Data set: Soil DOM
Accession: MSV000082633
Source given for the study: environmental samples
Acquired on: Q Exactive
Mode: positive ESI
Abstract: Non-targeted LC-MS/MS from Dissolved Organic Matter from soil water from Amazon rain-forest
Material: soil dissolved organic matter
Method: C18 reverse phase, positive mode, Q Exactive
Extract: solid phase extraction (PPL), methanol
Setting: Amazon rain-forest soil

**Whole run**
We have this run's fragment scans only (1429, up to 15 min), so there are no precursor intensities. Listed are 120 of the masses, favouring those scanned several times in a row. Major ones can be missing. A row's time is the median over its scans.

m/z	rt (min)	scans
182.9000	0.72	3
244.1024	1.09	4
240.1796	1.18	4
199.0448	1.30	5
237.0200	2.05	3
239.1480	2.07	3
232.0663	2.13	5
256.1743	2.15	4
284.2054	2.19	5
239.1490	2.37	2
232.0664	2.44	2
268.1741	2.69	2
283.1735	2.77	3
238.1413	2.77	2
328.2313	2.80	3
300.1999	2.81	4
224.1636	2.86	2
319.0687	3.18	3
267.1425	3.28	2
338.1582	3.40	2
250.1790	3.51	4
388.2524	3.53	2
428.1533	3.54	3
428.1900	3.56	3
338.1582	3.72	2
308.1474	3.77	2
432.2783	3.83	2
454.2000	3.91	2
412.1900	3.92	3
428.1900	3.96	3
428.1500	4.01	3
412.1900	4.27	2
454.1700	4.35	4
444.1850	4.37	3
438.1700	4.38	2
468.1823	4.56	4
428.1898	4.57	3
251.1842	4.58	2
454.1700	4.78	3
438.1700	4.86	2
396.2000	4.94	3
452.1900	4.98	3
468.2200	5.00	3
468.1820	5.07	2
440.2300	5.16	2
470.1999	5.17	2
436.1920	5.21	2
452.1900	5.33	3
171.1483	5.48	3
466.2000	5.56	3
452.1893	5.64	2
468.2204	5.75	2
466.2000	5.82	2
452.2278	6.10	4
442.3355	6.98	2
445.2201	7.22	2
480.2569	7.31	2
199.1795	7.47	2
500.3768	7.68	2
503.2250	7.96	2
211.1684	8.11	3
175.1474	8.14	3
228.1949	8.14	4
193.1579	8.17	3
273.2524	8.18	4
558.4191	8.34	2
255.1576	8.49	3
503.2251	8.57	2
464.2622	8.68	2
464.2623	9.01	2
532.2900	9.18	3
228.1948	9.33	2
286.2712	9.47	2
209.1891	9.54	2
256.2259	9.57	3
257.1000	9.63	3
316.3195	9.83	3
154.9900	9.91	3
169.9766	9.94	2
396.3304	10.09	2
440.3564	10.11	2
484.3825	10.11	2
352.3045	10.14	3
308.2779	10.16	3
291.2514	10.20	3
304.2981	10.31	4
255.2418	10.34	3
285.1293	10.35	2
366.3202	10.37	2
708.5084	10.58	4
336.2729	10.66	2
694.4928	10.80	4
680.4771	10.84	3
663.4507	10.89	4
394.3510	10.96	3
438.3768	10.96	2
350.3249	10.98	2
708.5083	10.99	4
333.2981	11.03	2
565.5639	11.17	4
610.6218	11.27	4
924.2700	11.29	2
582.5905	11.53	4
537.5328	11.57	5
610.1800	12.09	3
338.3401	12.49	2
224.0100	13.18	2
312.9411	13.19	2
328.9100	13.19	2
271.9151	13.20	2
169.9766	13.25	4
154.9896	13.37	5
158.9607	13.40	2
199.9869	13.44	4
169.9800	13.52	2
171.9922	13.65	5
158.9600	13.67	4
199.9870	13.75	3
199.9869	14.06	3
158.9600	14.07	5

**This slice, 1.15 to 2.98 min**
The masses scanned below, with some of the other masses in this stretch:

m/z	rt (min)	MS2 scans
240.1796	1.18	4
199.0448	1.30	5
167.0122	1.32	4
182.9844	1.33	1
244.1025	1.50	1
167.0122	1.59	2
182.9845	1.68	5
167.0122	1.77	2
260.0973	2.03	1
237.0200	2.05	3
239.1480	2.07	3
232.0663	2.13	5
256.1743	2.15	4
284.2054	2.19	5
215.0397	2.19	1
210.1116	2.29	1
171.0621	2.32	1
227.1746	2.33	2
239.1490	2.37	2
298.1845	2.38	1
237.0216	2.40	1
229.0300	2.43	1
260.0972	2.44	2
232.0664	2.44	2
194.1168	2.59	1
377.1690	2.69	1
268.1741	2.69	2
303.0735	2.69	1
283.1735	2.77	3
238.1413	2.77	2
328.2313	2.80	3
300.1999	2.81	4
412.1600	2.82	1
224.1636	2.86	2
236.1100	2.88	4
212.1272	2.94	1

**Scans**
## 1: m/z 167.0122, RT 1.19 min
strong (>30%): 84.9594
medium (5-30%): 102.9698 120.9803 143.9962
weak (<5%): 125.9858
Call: Likely inorganic or metal-containing ion. Estimated probability 0.80.

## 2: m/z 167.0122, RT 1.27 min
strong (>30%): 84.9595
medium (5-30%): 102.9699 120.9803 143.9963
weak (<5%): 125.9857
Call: Likely inorganic or metal-containing ion. Estimated probability 0.80.

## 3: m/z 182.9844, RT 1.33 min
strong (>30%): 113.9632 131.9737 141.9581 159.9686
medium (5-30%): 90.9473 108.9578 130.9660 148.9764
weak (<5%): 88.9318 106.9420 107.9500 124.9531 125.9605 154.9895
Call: Likely inorganic or metal-containing ion. Estimated probability 0.80.

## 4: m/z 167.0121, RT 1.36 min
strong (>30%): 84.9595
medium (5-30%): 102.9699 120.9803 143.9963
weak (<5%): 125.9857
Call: Likely inorganic or metal-containing ion. Estimated probability 0.80.

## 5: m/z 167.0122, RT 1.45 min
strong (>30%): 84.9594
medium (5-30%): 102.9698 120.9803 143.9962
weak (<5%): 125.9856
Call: Likely inorganic or metal-containing ion. Estimated probability 0.80.

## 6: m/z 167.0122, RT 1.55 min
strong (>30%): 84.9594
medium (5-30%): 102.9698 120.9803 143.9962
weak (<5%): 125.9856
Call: Likely inorganic or metal-containing ion. Estimated probability 0.80.

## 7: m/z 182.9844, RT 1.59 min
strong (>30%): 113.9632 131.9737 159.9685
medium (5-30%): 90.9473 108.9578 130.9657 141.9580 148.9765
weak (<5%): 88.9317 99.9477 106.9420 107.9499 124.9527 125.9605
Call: Likely inorganic or metal-containing ion. Estimated probability 0.80.

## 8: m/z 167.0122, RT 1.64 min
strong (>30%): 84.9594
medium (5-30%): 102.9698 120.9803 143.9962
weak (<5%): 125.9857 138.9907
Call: Likely inorganic or metal-containing ion. Estimated probability 0.80.

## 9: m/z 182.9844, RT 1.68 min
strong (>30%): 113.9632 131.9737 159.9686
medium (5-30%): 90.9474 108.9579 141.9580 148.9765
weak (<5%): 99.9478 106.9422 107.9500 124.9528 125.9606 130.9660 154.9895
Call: Likely inorganic or metal-containing ion. Estimated probability 0.80.

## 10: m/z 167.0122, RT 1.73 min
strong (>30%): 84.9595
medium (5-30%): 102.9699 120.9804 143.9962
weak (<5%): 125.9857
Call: Likely inorganic or metal-containing ion. Estimated probability 0.80.

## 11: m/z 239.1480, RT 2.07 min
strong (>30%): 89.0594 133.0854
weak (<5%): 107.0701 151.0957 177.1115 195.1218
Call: Assigned product ions: 177.1115 C8H17O4+, 151.0957 C6H15O4+, 133.0854 C6H13O3+, 89.0594 C4H9O2+. Composition C10H23O6+; not identified further. May be an in-source fragment. Estimated probability 1.00.

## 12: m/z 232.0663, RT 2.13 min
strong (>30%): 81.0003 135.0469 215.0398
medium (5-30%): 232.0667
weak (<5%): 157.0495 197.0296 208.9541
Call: Fragment formulas: 215.0398 C6H15O4S2+, 135.0469 C5H11O2S+. Likely formula C6H14O4S2 ([M+NH4]+, ion C6H18NO4S2+). Estimated probability 0.98.
Possible structures for C6H14O4S2 [M+NH4]+ (probability): 1,4-bis(methylsulfonyl)butane, CS(=O)(=O)CCCCS(C)(=O)=O 19%; 2,3-bis(methylsulfonyl)butane, CC(C(C)S(C)(=O)=O)S(C)(=O)=O 11%; none of these 70%

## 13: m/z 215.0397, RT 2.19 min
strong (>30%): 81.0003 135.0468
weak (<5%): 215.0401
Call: Comes out with scan 12, and the two masses fit one molecule, C6H14O4S2, as [M+NH4]+ there and [M+H]+ here. The ion is then C6H15O4S2+.

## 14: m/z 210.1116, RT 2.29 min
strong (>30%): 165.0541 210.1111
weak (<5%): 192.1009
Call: Composition C11H16NO3+; not identified further. Estimated probability 1.00.

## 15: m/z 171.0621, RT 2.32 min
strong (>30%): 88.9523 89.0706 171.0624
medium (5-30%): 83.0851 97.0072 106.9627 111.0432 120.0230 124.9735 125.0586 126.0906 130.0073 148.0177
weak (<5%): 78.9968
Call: Tentative composition C6H12NaO4+. The call may need more than this one scan. Much of the strong signal is not assigned to this ion.

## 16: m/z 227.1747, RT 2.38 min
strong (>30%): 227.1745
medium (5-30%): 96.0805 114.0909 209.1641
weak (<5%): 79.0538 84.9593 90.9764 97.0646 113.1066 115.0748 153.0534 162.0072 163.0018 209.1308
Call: Assigned product ions: 209.1641 C12H21N2O+, 114.0909 C6H12NO+, 113.1066 C6H13N2+, 96.0805 C6H10N+. Composition C12H23N2O2+; not identified further. Estimated probability 1.00.

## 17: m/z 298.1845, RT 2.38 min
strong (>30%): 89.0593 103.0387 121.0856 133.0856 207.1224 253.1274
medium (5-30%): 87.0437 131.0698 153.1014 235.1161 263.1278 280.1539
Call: Peaks explained: 253.1274 C10H21O7+, 103.0387 C4H7O3+. Composition C12H28NO7+; not identified further. Estimated probability 1.00. Likely class: Carboxylic acids and derivatives.

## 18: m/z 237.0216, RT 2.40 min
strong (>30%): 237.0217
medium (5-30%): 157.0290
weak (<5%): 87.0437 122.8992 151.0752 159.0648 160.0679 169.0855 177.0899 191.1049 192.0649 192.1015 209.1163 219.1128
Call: Likely formula C6H14O4S2 ([M+Na]+, ion C6H14NaO4S2+). Another ion of the same compound would help confirm this. Estimated probability 0.91.

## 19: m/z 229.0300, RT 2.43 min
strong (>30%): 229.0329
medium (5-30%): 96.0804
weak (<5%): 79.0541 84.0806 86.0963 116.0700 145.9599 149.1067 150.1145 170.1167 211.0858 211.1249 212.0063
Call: Ranked ion formulas (unconfirmed): C8H10ClN4S+ 0.42. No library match.

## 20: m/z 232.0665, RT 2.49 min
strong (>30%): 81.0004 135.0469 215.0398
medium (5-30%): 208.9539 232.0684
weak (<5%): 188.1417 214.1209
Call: Appears at about the same time as scan 18, and the two masses fit one molecule, C6H14O4S2, as [M+Na]+ there and [M+NH4]+ here. So this ion is probably C6H18NO4S2+.
Possible structures for C6H14O4S2 [M+NH4]+ (probability): 1,4-bis(methylsulfonyl)butane, CS(=O)(=O)CCCCS(C)(=O)=O 19%; 2,3-bis(methylsulfonyl)butane, CC(C(C)S(C)(=O)=O)S(C)(=O)=O 11%; none of these 70%

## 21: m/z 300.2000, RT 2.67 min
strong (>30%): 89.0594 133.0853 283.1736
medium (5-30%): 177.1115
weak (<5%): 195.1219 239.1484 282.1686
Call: Assigned ions: 133.0853 C6H13O3+, 89.0594 C4H9O2+. Best structure, with high confidence: Hexaethylene glycol, OCCOCCOCCOCCOCCOCCO (C12H26O7, [M+NH4]+). Estimated probability 0.95.
Possible structures for C12H26O7 [M+NH4]+ (probability): Hexaethylene glycol, OCCOCCOCCOCCOCCOCCO 95%; none of these 5%

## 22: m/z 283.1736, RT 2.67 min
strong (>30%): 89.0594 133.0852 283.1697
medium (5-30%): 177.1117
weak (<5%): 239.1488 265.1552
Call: Appears at about the same time as scan 21, and together they fit one molecule, C12H26O7, as [M+NH4]+ there and [M+H]+ here. Fragment formulas: 133.0852 C6H13O3+, 89.0594 C4H9O2+. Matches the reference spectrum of Hexaethylene glycol. Formula C12H26O7, ion [M+H]+, structure OCCOCCOCCOCCOCCOCCO.

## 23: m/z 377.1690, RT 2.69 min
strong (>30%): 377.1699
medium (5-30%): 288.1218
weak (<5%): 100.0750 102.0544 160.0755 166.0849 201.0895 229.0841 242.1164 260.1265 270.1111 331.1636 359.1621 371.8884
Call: Fragment formulas: 288.1218 C16H18NO4+, 242.1164 C15H16NO2+. Tentative composition C19H25N2O6+. Estimated probability 0.76.
Possible structures for C19H24N2O6 [M+H]+ (probability): COC(=O)CNC(=O)c1cn(CC(C)C)c(=O)c2cc(OC)c(OC)cc12 7%; O=C(O)CCNC(=O)c1ccc(C(=O)N2CC3CC(O)C(O)CC3C2)cc1 (in silico) 4%; none of these 89%

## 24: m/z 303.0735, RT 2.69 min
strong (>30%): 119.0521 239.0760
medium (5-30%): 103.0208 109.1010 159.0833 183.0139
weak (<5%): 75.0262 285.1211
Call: Small ions: 109.1010 C8H13+. Ranked ion formulas (unconfirmed): C10H15N4O5S+ 0.16. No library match.

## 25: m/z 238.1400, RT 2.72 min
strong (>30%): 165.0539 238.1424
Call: Tentative composition C13H20NO3+. Estimated probability 0.65.

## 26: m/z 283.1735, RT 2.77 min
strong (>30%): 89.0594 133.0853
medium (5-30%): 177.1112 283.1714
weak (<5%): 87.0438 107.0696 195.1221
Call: Elutes with scan 21, and the two masses fit one molecule, C12H26O7, as [M+NH4]+ there and [M+H]+ here. The precursor loses C4H8O2 (C4H8O2) to 195.1221. [M+H]+ of Hexaethylene glycol (C12H26O7); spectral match. OCCOCCOCCOCCOCCOCCO

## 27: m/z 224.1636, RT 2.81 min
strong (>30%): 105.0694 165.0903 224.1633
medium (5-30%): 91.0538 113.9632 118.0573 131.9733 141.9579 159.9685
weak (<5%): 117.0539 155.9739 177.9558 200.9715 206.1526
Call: Fragment formulas: 165.0903 C10H13O2+, 105.0694 C8H9+, 91.0538 C7H7+. Composition C13H22NO2+; not identified further. Estimated probability 1.00.

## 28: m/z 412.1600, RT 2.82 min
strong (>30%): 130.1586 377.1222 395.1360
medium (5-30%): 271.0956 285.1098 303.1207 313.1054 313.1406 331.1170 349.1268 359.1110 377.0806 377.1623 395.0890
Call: Fragment formulas: 377.1222 C19H21O8+, 359.1110 C19H19O7+, 331.1170 C18H19O6+. Composition C19H26NO9+; not identified further. Estimated probability 0.91.

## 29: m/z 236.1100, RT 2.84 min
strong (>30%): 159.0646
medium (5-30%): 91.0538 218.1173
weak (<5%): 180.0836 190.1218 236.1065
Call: Small ions: 91.0538 C7H7+. No confident formula. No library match.

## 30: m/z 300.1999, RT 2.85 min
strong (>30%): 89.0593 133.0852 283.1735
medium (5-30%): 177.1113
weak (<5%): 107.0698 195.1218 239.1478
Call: Peaks explained: 133.0852 C6H13O3+, 89.0593 C4H9O2+. Best structure, with high confidence: Hexaethylene glycol, OCCOCCOCCOCCOCCOCCO (C12H26O7, [M+NH4]+). Estimated probability 0.95.
Possible structures for C12H26O7 [M+NH4]+ (probability): Hexaethylene glycol, OCCOCCOCCOCCOCCOCCO 95%; none of these 5%

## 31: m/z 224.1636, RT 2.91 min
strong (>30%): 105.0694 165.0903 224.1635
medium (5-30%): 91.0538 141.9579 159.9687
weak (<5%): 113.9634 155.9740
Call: Assigned product ions: 165.0903 C10H13O2+, 105.0694 C8H9+. Composition C13H22NO2+; not identified further. Estimated probability 1.00.

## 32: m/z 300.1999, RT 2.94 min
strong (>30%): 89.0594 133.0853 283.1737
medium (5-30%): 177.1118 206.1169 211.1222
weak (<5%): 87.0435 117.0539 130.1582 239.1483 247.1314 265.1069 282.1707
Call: Peaks explained: 133.0853 C6H13O3+, 89.0594 C4H9O2+. Best structure, with high confidence: Hexaethylene glycol, OCCOCCOCCOCCOCCOCCO (C12H26O7, [M+NH4]+). Estimated probability 0.93. Likely class: Organooxygen compounds.
Possible structures for C12H26O7 [M+NH4]+ (probability): Hexaethylene glycol, OCCOCCOCCOCCOCCOCCO 93%; none of these 7%

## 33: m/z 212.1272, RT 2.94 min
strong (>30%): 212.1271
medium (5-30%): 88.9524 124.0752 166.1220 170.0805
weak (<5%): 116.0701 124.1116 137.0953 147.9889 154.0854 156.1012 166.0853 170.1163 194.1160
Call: Composition C11H18NO3+; not identified further. Estimated probability 0.98.
Possible structures for C11H17NO3 [M+H]+ (probability): 2-[(5,5-dimethyl-3-oxocyclohexen-1-yl)amino]propanoic acid, CC(NC1=CC(=O)CC(C)(C)C1)C(=O)O 19%; 2-(3-oxo-2-azaspiro[4.5]decan-2-yl)acetic acid, O=C(O)CN1CC2(CCCCC2)CC1=O 3%; none of these 78%

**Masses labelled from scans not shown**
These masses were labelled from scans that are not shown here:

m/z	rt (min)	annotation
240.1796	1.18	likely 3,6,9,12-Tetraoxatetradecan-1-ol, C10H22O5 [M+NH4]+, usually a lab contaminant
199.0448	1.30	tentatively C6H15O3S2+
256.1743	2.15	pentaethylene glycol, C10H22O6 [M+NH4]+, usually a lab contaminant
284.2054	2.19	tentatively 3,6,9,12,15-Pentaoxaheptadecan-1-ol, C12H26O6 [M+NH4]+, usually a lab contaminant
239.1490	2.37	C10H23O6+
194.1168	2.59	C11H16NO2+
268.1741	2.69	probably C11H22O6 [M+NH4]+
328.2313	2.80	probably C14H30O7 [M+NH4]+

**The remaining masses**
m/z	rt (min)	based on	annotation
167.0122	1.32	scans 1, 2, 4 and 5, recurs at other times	probably an inorganic or metal-containing ion (perhaps background, or a peak's tail)
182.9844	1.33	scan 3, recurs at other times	probably an inorganic or metal-containing ion (perhaps background, or a peak's tail)
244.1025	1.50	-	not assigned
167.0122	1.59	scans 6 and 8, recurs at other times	probably an inorganic or metal-containing ion (perhaps background, or a peak's tail)
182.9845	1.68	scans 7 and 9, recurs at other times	probably an inorganic or metal-containing ion (perhaps background, or a peak's tail)
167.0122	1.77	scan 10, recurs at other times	probably an inorganic or metal-containing ion (perhaps background, or a peak's tail)
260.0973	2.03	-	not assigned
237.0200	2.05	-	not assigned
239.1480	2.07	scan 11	C10H23O6+
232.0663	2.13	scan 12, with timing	probably [M+NH4]+ of the molecule that gives 215.0397 (C6H14O4S2)
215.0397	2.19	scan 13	probably C6H14O4S2 [M+H]+
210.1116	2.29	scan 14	C11H16NO3+
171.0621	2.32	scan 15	tentatively C6H12NaO4+ (the spectrum may be mixed)
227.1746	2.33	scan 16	C12H23N2O2+
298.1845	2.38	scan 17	C12H28NO7+
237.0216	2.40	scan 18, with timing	probably [M+Na]+ of the molecule that gives 232.0664 (C6H14O4S2)
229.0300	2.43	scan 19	not assigned
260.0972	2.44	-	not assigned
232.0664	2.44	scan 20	probably C6H14O4S2 [M+NH4]+
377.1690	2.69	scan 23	tentatively C19H25N2O6+
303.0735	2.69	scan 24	not assigned
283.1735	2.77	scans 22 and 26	putatively Hexaethylene glycol, C12H26O7 [M+H]+, usually a lab contaminant
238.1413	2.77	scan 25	tentatively C13H20NO3+
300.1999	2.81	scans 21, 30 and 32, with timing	probably [M+NH4]+ of the molecule that gives 283.1735 (putatively Hexaethylene glycol), usually a lab contaminant
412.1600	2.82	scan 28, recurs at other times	C19H26NO9+ (perhaps background, or a peak's tail)
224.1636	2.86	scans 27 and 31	C13H22NO2+
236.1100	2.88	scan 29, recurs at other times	not assigned (perhaps background, or a peak's tail)
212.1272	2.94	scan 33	C11H18NO3+

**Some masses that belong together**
- At 2.19 min, 2 masses probably come from one molecule, C6H14O4S2: 215.0397 [M+H]+ and 232.0663 [M+NH4]+.
- At 2.44 min, 2 masses probably come from one molecule, C6H14O4S2: 232.0664 [M+NH4]+ and 237.0216 [M+Na]+.
- At 2.77 min, 2 masses probably come from one molecule, putatively Hexaethylene glycol (C12H26O7), usually a lab contaminant: 283.1735 [M+H]+ and 300.1999 [M+NH4]+.